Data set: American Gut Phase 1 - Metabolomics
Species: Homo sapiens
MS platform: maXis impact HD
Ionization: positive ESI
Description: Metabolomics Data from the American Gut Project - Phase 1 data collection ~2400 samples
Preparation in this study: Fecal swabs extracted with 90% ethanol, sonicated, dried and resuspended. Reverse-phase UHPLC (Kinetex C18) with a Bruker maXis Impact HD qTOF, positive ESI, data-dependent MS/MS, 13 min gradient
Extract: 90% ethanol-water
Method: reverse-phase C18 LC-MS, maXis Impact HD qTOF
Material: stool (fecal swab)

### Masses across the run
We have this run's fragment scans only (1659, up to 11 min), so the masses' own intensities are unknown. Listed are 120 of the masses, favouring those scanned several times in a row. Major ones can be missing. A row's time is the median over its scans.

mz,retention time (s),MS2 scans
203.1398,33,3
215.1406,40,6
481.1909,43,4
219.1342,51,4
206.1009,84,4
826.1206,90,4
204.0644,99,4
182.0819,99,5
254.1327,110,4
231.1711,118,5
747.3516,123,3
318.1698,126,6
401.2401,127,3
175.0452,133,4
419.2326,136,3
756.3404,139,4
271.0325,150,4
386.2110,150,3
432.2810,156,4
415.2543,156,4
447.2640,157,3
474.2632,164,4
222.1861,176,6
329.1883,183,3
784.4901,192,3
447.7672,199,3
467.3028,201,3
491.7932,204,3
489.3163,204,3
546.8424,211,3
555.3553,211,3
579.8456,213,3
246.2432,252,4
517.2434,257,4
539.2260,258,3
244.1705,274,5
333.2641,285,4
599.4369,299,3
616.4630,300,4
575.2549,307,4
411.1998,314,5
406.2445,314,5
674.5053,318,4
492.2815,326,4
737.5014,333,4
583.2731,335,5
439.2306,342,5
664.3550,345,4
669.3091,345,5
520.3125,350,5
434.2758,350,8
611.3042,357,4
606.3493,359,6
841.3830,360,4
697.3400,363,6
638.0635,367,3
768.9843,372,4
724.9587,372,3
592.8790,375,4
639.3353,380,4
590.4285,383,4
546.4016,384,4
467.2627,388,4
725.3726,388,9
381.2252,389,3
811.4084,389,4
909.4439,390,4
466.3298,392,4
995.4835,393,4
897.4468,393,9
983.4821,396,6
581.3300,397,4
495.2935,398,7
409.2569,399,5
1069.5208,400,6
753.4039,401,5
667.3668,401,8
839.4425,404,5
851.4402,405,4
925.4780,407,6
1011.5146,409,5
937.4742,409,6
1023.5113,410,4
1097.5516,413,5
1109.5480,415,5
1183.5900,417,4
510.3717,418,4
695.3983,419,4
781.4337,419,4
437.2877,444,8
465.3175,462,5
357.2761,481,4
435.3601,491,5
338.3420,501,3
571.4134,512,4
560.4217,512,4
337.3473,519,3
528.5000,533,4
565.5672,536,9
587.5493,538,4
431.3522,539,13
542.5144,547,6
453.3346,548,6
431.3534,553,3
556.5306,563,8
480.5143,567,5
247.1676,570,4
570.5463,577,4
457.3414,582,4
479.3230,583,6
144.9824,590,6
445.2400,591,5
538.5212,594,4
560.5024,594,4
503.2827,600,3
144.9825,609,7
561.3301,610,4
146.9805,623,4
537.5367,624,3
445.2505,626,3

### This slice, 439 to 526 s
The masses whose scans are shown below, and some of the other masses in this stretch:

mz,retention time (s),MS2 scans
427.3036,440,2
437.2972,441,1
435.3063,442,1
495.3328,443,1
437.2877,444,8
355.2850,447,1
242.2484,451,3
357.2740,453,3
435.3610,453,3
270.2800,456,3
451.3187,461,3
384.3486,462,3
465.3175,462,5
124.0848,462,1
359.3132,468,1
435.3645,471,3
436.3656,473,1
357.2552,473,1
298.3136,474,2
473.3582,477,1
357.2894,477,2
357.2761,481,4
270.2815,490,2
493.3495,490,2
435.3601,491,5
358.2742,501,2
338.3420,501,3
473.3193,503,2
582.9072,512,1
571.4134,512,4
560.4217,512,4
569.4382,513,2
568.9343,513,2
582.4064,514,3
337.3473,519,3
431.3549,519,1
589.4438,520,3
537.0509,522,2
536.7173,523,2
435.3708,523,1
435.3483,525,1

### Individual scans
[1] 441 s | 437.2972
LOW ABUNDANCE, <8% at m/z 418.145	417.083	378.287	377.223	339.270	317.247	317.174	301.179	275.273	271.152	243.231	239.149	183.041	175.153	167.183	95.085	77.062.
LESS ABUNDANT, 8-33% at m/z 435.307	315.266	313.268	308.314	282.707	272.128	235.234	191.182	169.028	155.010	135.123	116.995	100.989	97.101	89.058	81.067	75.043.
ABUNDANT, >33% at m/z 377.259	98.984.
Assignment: Small ions: 97.101 C7H13+, 95.085 C7H11+, 75.043 C3H7O2+.

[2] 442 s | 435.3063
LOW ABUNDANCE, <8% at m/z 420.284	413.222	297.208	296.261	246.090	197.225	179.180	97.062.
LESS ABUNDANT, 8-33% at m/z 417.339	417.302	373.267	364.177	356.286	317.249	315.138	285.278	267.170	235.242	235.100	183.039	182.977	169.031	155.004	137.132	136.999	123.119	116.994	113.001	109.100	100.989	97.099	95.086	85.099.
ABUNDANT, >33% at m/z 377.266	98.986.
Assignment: Small ions: 137.132 C10H17+, 109.100 C8H13+, 95.086 C7H11+.

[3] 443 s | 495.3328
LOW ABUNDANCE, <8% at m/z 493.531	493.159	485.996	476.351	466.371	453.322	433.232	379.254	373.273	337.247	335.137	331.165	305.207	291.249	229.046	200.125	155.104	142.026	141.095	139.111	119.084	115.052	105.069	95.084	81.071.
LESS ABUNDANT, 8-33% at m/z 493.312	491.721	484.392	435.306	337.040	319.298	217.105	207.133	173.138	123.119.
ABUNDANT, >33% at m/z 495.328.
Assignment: Mass differences fit C2H2O to 453.322. Small ions: 173.138 C7H17N4O+, 105.069 C8H9+.

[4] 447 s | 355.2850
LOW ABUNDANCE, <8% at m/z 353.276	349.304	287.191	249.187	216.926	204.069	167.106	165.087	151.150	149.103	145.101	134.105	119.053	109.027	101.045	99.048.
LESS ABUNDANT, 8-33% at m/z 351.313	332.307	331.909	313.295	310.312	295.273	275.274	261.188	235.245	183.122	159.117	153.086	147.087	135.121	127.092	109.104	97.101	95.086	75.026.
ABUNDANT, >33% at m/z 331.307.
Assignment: Ion formula probably C21H39O4+. Some main peaks are unassigned, so the spectrum may be mixed.

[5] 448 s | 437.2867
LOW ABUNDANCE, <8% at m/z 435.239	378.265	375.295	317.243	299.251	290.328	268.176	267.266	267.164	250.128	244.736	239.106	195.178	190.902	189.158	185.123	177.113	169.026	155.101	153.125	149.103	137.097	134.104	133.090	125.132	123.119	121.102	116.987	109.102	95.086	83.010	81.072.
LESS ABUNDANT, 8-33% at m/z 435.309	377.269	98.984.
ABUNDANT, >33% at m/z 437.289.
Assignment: Ion formula probably C25H41O6+. A better scan would help confirm this.

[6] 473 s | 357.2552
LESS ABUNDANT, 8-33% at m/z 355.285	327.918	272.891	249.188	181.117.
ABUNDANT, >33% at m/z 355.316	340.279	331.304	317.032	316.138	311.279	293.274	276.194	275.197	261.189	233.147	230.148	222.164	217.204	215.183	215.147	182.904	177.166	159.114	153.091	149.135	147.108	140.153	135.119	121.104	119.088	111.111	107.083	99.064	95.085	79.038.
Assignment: Small ions: 95.085 C7H11+, 79.038 C2H7O3+.

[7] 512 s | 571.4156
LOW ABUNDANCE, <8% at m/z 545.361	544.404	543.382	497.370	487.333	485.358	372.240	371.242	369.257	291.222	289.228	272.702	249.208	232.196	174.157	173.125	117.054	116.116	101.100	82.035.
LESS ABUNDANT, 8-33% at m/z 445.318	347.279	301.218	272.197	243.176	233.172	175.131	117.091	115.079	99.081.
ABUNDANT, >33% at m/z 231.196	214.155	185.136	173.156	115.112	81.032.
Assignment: Small ions: 117.091 C6H13O2+, 115.112 C7H15O+.

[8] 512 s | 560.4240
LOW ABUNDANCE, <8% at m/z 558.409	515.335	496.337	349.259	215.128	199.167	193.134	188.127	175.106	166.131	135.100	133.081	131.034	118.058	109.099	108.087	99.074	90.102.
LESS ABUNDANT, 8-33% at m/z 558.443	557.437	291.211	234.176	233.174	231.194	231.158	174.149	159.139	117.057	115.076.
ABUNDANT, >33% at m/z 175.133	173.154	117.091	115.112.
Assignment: Small ions: 174.149 C9H20NO2+, 173.154 C10H21O2+, 117.091 C6H13O2+, 90.102 C3H12N3+.

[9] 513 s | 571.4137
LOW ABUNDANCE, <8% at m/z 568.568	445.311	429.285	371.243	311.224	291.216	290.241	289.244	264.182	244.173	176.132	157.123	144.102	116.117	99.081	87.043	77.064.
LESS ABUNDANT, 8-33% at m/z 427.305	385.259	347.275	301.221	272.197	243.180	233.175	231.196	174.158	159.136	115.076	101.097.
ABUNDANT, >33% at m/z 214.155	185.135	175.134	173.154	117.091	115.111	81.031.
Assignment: Small ions: 173.154 C10H21O2+, 144.102 C7H14NO2+, 117.091 C6H13O2+, 115.076 C6H11O2+, 101.097 C6H13O+, 99.081 C6H11O+.

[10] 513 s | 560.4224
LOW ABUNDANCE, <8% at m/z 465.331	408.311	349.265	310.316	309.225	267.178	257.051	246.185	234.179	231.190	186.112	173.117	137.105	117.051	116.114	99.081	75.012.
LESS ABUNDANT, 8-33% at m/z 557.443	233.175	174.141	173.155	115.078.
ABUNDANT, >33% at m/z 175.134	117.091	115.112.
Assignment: Small ions: 173.117 C9H17O3+, 99.081 C6H11O+.

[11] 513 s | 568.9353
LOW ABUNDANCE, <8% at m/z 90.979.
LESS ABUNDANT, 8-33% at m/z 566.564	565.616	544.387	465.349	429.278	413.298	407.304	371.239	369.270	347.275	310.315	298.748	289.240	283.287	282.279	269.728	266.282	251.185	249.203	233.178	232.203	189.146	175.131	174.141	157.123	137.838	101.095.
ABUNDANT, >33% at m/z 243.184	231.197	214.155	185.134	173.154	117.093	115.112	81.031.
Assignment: Small ions: 173.154 C10H21O2+, 157.123 C9H17O2+, 115.112 C7H15O+.

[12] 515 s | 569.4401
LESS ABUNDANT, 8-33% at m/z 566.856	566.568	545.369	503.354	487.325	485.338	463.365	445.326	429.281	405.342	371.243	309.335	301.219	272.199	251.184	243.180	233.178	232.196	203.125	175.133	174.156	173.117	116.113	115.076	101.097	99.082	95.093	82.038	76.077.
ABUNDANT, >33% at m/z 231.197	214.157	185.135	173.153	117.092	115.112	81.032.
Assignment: Small ions: 117.092 C6H13O2+, 115.076 C6H11O2+.

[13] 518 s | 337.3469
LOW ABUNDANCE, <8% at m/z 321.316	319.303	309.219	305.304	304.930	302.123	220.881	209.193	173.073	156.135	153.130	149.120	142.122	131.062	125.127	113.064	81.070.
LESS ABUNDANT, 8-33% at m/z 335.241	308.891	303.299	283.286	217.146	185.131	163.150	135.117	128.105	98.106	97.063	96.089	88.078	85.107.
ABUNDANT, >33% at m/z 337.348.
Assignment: Ion formula probably C23H45O+. A better scan would help confirm this.

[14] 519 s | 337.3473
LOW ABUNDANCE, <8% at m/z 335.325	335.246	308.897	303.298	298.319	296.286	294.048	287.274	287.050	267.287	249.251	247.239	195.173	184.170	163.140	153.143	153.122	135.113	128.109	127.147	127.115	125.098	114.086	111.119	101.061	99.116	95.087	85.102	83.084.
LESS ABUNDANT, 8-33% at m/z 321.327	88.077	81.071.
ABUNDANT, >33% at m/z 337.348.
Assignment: Small ions: 135.113 C5H15N2O2+, 127.147 C9H19+, 99.116 C7H15+, 85.102 C6H13+.

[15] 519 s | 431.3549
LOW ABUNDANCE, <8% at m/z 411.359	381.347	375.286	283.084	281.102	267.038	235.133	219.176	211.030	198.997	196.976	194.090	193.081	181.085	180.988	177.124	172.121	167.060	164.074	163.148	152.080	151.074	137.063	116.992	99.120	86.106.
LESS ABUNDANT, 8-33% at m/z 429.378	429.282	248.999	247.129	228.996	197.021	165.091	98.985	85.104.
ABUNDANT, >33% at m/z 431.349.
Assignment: Ion formula probably C28H47O3+. A better scan would help confirm this.

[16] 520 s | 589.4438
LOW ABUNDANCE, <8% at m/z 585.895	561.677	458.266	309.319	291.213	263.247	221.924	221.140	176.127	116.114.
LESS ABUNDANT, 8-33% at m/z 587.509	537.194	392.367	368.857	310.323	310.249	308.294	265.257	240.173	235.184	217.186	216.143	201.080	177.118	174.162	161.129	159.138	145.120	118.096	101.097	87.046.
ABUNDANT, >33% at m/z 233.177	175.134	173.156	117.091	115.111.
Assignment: Ion formula probably C36H61O6+. A better scan would help confirm this.
Peak formulas, by exact mass:
115.111 C7H15O+
117.091 C6H13O2+
159.138 C9H19O2+
175.134 C9H19O3+

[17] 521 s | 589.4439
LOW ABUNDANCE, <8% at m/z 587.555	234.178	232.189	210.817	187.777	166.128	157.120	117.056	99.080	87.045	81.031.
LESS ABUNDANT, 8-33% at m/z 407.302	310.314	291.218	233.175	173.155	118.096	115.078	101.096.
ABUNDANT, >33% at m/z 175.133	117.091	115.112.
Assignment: Ion formula probably C36H61O6+. A better scan would help confirm this.
Peak formulas, by exact mass:
99.080 C6H11O+
101.096 C6H13O+
115.112 C7H15O+
117.091 C6H13O2+
175.133 C9H19O3+
233.175 C12H25O4+

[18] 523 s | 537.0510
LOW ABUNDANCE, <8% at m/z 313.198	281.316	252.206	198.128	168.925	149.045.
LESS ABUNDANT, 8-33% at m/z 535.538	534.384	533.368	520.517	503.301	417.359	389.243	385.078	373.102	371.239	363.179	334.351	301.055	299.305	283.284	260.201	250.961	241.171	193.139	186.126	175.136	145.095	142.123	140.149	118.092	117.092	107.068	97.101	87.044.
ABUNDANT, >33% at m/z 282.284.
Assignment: Ion formula probably C14H23N2O16P2+. Some main peaks are unassigned, so the spectrum may be mixed.

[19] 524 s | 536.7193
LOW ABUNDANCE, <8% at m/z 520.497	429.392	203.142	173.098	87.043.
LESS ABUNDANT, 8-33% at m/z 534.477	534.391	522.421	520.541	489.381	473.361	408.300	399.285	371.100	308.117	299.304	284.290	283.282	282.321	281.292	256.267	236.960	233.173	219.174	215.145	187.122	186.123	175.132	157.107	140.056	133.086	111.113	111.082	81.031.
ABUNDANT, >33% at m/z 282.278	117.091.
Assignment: Small ions: 117.091 C6H13O2+, 87.043 C4H7O2+.

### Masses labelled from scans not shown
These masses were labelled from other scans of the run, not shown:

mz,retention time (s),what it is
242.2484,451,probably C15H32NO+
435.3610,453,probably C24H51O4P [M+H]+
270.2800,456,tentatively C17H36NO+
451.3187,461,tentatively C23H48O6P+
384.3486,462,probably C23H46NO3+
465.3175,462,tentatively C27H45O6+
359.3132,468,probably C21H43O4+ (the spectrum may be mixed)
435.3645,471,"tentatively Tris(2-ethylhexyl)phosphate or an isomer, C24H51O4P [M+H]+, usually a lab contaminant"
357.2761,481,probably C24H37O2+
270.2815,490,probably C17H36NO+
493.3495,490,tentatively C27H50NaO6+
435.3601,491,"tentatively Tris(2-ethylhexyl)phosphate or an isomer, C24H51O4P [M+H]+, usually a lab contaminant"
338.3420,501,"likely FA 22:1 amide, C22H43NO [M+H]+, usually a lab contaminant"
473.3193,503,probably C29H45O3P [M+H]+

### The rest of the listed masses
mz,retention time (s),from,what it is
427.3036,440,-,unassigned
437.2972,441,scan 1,unassigned
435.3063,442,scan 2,unassigned
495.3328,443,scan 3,unassigned
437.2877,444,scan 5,tentatively C25H41O6+
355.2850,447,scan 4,tentatively C21H39O4+ (the spectrum may be mixed)
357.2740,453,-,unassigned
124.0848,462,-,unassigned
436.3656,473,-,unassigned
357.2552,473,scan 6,unassigned
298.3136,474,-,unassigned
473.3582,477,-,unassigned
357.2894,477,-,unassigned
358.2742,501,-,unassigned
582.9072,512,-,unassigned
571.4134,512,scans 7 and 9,unassigned
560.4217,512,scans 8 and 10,unassigned
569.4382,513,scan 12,unassigned
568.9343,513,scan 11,unassigned
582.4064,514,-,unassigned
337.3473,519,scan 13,tentatively C23H45O+
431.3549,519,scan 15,tentatively C28H47O3+
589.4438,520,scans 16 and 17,tentatively C36H61O6+
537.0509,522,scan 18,tentatively C14H23N2O16P2+ (the spectrum may be mixed)
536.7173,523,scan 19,unassigned
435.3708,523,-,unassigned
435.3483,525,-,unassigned